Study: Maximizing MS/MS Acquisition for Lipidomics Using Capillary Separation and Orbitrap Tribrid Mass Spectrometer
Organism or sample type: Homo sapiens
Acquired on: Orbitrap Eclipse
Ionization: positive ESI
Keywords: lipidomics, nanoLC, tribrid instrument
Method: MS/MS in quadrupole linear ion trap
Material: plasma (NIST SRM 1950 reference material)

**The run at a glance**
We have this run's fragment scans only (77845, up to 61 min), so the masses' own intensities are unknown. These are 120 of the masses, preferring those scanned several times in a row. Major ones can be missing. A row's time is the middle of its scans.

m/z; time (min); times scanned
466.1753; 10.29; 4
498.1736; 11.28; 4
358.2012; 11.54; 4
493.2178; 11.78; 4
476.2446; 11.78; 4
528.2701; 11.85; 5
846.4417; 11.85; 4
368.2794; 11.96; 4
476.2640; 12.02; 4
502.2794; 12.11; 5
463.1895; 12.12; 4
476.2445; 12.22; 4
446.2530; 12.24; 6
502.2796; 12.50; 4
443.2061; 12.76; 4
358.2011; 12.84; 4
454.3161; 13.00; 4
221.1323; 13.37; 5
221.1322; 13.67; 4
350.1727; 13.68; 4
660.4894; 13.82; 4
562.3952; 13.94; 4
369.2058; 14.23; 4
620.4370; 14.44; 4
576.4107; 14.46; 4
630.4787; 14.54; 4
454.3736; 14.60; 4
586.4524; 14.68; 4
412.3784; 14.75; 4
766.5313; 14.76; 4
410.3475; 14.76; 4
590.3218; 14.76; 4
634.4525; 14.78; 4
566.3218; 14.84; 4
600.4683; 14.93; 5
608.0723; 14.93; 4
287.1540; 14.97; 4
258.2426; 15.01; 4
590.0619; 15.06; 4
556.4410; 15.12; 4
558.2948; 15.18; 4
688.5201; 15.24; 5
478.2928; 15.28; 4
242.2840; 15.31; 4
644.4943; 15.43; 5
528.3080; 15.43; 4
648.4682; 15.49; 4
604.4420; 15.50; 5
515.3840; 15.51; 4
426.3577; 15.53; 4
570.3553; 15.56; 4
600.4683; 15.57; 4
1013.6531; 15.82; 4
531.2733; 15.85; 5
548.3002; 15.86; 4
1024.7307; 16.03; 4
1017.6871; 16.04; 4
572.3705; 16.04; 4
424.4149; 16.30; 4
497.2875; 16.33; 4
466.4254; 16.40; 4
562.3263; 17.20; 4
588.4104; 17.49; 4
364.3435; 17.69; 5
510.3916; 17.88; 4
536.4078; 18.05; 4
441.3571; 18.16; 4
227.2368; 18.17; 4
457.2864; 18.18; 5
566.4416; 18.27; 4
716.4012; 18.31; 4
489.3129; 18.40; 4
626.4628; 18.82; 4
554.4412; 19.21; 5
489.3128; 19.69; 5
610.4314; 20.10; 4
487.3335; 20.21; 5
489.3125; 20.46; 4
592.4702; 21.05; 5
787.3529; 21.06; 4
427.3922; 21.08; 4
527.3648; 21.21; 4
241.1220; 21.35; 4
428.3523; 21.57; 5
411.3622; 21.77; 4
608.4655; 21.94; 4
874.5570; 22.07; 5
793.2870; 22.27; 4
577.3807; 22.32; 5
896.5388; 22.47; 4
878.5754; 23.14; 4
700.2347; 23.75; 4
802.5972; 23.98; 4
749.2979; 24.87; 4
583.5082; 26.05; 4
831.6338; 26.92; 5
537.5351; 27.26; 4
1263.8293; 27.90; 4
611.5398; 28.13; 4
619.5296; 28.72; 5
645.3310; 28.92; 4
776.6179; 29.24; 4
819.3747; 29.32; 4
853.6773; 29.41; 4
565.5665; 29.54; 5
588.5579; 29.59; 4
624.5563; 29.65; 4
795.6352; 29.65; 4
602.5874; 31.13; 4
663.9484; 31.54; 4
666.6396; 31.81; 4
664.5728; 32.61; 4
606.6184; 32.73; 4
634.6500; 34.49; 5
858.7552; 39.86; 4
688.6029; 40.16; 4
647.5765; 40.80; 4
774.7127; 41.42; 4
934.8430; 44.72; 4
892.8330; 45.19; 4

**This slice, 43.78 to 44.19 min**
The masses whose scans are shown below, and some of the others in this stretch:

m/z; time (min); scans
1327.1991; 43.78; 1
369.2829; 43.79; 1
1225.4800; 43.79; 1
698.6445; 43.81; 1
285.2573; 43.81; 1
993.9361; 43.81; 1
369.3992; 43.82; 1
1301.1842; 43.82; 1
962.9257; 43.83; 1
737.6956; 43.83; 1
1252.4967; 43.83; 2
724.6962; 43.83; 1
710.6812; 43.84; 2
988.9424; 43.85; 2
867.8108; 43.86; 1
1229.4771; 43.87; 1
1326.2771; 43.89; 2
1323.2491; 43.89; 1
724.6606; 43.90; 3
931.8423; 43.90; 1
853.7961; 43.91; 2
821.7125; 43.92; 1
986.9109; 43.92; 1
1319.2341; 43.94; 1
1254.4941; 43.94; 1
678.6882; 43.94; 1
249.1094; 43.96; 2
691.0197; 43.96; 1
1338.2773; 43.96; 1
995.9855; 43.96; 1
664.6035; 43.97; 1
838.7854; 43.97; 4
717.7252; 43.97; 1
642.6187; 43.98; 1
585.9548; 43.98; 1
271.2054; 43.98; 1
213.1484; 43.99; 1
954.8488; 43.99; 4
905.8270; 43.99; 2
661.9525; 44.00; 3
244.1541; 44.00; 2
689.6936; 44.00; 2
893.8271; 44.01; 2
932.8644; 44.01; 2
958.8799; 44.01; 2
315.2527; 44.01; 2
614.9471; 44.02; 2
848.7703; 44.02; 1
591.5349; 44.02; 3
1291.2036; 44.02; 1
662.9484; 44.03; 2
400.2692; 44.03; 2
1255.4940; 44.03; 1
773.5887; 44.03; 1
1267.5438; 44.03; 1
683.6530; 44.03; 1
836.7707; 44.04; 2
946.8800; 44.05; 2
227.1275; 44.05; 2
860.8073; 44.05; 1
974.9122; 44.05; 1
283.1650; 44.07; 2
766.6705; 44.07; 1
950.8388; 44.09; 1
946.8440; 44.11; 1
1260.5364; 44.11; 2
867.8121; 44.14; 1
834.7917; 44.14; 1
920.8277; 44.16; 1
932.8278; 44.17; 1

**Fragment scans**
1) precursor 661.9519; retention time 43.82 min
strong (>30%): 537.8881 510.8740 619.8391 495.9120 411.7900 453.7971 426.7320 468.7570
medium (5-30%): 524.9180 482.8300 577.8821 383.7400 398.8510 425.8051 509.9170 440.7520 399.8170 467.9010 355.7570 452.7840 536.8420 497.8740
Likely inorganic or metal-containing ion.

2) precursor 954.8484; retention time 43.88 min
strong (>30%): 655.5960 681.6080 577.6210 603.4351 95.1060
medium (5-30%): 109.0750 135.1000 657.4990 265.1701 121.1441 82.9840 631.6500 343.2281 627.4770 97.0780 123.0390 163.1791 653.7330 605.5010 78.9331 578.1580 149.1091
Best ion formula, uncertain: C59H113NNaO6+. Another ion of the same compound would help confirm this.

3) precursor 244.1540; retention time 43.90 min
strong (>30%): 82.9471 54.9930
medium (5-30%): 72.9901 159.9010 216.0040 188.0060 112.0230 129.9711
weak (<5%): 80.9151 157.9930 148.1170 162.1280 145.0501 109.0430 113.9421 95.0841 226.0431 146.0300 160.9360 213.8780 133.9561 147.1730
Best ion formula, uncertain: C12H22NO4+. A better scan would help confirm this. Much of the strong signal is not assigned to this ion.

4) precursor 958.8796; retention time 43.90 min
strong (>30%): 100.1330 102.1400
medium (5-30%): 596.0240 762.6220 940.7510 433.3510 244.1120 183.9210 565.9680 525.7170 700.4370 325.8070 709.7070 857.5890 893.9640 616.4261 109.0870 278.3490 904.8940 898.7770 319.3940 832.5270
Best ion formula, uncertain: C61H116NO6+. Much of the strong signal is not assigned to this ion.

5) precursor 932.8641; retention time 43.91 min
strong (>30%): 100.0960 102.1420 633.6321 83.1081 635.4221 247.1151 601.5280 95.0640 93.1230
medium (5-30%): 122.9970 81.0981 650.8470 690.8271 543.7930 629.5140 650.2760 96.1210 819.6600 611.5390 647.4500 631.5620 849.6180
Best ion formula, uncertain: C59H114NO6+. Much of the strong signal is not assigned to this ion.

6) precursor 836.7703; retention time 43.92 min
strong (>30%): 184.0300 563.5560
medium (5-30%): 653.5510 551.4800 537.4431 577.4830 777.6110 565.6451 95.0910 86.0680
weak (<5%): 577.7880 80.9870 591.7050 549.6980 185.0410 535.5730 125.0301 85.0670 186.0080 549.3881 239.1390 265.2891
Best ion formula, uncertain: C52H102NO6+.

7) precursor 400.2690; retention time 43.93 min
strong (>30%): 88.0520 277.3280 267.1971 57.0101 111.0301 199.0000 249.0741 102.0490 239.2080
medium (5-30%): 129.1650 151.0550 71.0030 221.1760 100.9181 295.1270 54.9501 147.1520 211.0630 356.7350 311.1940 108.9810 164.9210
Best ion formula, uncertain: C21H38NO6+. Much of the strong signal is not assigned to this ion.

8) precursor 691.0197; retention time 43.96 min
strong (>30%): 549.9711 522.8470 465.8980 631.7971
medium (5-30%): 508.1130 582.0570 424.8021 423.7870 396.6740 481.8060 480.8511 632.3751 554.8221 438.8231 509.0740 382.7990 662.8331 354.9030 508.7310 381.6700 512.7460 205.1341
Likely inorganic or metal-containing ion.

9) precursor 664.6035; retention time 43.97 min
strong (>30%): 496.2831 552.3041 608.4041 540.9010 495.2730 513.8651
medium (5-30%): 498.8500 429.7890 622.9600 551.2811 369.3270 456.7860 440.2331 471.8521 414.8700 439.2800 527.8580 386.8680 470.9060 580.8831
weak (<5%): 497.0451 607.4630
Ion formula C43H79NNaO2+; adduct and structure open. Another ion of the same compound would help confirm this. Much of the strong signal is not assigned to this ion.

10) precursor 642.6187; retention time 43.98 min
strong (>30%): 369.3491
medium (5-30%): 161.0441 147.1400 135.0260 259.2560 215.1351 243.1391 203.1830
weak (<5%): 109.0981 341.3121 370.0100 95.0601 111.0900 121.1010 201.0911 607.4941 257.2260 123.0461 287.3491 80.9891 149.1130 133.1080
cholesteryl ester; CE 16:0; C43H76O2; [M+NH4]+. The spectrum gives chain length, not branching or attachment site.

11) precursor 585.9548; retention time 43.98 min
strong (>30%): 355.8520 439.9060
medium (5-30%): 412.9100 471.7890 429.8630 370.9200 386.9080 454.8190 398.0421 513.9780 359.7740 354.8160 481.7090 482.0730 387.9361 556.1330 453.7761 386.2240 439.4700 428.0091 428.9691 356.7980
Likely inorganic or metal-containing ion.

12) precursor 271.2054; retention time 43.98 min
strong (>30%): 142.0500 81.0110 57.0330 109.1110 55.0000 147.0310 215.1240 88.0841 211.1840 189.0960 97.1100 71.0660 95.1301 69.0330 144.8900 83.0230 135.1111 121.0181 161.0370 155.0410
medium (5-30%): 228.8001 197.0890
Mass differences fit C2H4O2 to 211.1840. No confident formula. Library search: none.

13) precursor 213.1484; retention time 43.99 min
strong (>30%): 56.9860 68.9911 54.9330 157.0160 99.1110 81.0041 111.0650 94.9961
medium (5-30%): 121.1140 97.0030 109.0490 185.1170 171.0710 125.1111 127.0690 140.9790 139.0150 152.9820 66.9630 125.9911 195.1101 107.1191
Mass differences fit C2H4 to 185.1170. No confident formula. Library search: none.

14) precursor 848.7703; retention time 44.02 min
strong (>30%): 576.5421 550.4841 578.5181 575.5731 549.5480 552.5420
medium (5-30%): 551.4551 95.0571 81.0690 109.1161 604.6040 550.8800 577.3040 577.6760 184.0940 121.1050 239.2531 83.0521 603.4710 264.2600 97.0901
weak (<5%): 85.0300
Best ion formula, uncertain: C53H102NO6+.

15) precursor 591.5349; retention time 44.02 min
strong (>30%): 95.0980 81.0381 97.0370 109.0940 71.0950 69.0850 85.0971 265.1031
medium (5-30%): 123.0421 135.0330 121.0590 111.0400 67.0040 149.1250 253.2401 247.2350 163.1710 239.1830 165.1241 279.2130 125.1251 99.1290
Ion formula C38H71O4+; adduct and structure open. A better scan would help confirm this.

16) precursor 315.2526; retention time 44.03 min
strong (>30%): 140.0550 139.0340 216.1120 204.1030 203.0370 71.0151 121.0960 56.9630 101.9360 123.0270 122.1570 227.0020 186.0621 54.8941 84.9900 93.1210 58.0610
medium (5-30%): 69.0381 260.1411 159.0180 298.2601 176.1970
Ion formula C18H35O4+; adduct and structure open. A better scan would help confirm this. Much of the strong signal is not assigned to this ion.

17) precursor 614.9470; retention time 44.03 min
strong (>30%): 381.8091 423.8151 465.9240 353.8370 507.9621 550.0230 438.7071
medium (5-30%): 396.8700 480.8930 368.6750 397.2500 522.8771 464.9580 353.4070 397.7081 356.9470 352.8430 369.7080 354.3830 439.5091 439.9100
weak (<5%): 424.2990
Likely inorganic or metal-containing ion.

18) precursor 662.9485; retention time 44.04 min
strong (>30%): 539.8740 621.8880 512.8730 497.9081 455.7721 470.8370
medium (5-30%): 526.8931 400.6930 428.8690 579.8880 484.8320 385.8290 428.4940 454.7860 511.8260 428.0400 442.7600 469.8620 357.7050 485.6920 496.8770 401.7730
Likely inorganic or metal-containing ion.

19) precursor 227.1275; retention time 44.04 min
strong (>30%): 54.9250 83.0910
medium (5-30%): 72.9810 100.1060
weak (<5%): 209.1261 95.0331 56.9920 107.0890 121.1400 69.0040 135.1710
Ion formula C12H19O4+; adduct and structure open. A better scan would help confirm this. Much of the strong signal is not assigned to this ion.

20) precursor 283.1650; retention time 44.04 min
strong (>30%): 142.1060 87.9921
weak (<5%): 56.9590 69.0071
Best ion formula, uncertain: C14H23N2O4+. A better scan would help confirm this. Much of the strong signal is not assigned to this ion.

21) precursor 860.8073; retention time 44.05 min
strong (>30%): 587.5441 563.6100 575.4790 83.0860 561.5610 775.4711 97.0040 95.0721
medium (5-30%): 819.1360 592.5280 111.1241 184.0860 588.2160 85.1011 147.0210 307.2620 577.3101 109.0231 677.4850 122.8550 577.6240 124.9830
Best ion formula, uncertain: C55H106NO5+.

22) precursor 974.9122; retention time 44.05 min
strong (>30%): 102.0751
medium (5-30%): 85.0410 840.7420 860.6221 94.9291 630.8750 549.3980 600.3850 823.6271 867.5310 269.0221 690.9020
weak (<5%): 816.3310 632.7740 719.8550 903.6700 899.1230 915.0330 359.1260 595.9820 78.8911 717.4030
Best ion formula, uncertain: C62H120NO6+.

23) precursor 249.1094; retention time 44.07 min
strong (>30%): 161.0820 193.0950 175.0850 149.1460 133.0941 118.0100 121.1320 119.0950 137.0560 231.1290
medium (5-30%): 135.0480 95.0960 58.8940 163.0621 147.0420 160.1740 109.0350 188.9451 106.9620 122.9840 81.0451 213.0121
No confident formula. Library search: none.

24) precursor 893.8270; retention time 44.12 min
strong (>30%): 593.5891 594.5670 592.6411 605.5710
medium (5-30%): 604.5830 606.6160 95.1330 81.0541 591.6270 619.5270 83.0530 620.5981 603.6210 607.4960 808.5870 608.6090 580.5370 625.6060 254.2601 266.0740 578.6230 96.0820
Best ion formula, uncertain: C55H109N2O6+. Another ion of the same compound would help confirm this.

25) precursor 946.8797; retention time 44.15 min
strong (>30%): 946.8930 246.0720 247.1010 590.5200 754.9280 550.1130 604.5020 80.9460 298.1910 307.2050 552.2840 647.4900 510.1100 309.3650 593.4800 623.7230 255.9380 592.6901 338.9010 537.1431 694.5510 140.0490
Best ion formula, uncertain: C60H116NO6+. Much of the strong signal is not assigned to this ion.

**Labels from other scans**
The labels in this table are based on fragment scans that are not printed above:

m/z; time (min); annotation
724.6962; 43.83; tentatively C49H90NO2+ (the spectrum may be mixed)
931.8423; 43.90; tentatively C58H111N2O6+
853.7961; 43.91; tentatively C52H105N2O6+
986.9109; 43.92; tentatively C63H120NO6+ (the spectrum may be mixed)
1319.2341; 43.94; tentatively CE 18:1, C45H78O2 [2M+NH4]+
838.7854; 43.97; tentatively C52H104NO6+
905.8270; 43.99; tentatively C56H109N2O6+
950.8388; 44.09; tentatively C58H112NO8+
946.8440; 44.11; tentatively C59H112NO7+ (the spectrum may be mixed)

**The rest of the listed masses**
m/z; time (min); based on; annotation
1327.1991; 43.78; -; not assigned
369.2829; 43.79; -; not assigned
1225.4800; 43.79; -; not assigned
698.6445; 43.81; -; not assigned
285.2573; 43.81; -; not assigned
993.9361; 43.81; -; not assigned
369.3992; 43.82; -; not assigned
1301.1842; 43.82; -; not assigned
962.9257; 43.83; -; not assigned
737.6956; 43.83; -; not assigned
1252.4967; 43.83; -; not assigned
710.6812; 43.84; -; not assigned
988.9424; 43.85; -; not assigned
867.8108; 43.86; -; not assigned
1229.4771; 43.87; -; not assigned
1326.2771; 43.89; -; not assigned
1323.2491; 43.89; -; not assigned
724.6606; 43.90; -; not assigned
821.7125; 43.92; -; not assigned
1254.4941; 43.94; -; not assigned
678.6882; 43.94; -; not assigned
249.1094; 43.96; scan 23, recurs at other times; not assigned (perhaps background, or a peak's tail)
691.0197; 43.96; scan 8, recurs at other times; probably an inorganic or metal-containing ion (perhaps background, or a peak's tail)
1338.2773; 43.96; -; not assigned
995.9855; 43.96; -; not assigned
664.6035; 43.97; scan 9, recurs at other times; probably C43H79NNaO2+ (the spectrum may be mixed) (perhaps background, or a peak's tail)
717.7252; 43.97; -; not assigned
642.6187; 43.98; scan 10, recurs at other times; CE 16:0, C43H76O2 [M+NH4]+ (perhaps background, or a peak's tail)
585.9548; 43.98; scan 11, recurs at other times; probably an inorganic or metal-containing ion (perhaps background, or a peak's tail)
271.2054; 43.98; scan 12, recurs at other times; not assigned (perhaps background, or a peak's tail)
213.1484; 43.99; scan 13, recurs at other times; not assigned (perhaps background, or a peak's tail)
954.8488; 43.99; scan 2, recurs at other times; tentatively C59H113NNaO6+ (perhaps background, or a peak's tail)
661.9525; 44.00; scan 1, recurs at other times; probably an inorganic or metal-containing ion (perhaps background, or a peak's tail)
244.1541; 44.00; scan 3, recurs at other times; tentatively C12H22NO4+ (the spectrum may be mixed) (perhaps background, or a peak's tail)
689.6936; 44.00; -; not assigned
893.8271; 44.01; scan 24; tentatively C55H109N2O6+
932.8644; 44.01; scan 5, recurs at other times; tentatively C59H114NO6+ (the spectrum may be mixed) (perhaps background, or a peak's tail)
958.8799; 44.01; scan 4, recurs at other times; tentatively C61H116NO6+ (the spectrum may be mixed) (perhaps background, or a peak's tail)
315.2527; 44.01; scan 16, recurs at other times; probably C18H35O4+ (the spectrum may be mixed) (perhaps background, or a peak's tail)
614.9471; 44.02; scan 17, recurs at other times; probably an inorganic or metal-containing ion (perhaps background, or a peak's tail)
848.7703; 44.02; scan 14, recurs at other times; tentatively C53H102NO6+ (perhaps background, or a peak's tail)
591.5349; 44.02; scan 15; probably C38H71O4+
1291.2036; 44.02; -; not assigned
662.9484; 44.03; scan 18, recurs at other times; probably an inorganic or metal-containing ion (perhaps background, or a peak's tail)
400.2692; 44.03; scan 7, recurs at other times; tentatively C21H38NO6+ (the spectrum may be mixed) (perhaps background, or a peak's tail)
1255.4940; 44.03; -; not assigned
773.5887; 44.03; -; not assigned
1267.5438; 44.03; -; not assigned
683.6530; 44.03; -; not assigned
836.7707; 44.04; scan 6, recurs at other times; tentatively C52H102NO6+ (perhaps background, or a peak's tail)
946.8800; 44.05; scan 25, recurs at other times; tentatively C60H116NO6+ (the spectrum may be mixed) (perhaps background, or a peak's tail)
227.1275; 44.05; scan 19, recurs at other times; probably C12H19O4+ (the spectrum may be mixed) (perhaps background, or a peak's tail)
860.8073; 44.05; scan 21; tentatively C55H106NO5+
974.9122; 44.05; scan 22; tentatively C62H120NO6+
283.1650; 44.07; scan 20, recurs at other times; tentatively C14H23N2O4+ (the spectrum may be mixed) (perhaps background, or a peak's tail)
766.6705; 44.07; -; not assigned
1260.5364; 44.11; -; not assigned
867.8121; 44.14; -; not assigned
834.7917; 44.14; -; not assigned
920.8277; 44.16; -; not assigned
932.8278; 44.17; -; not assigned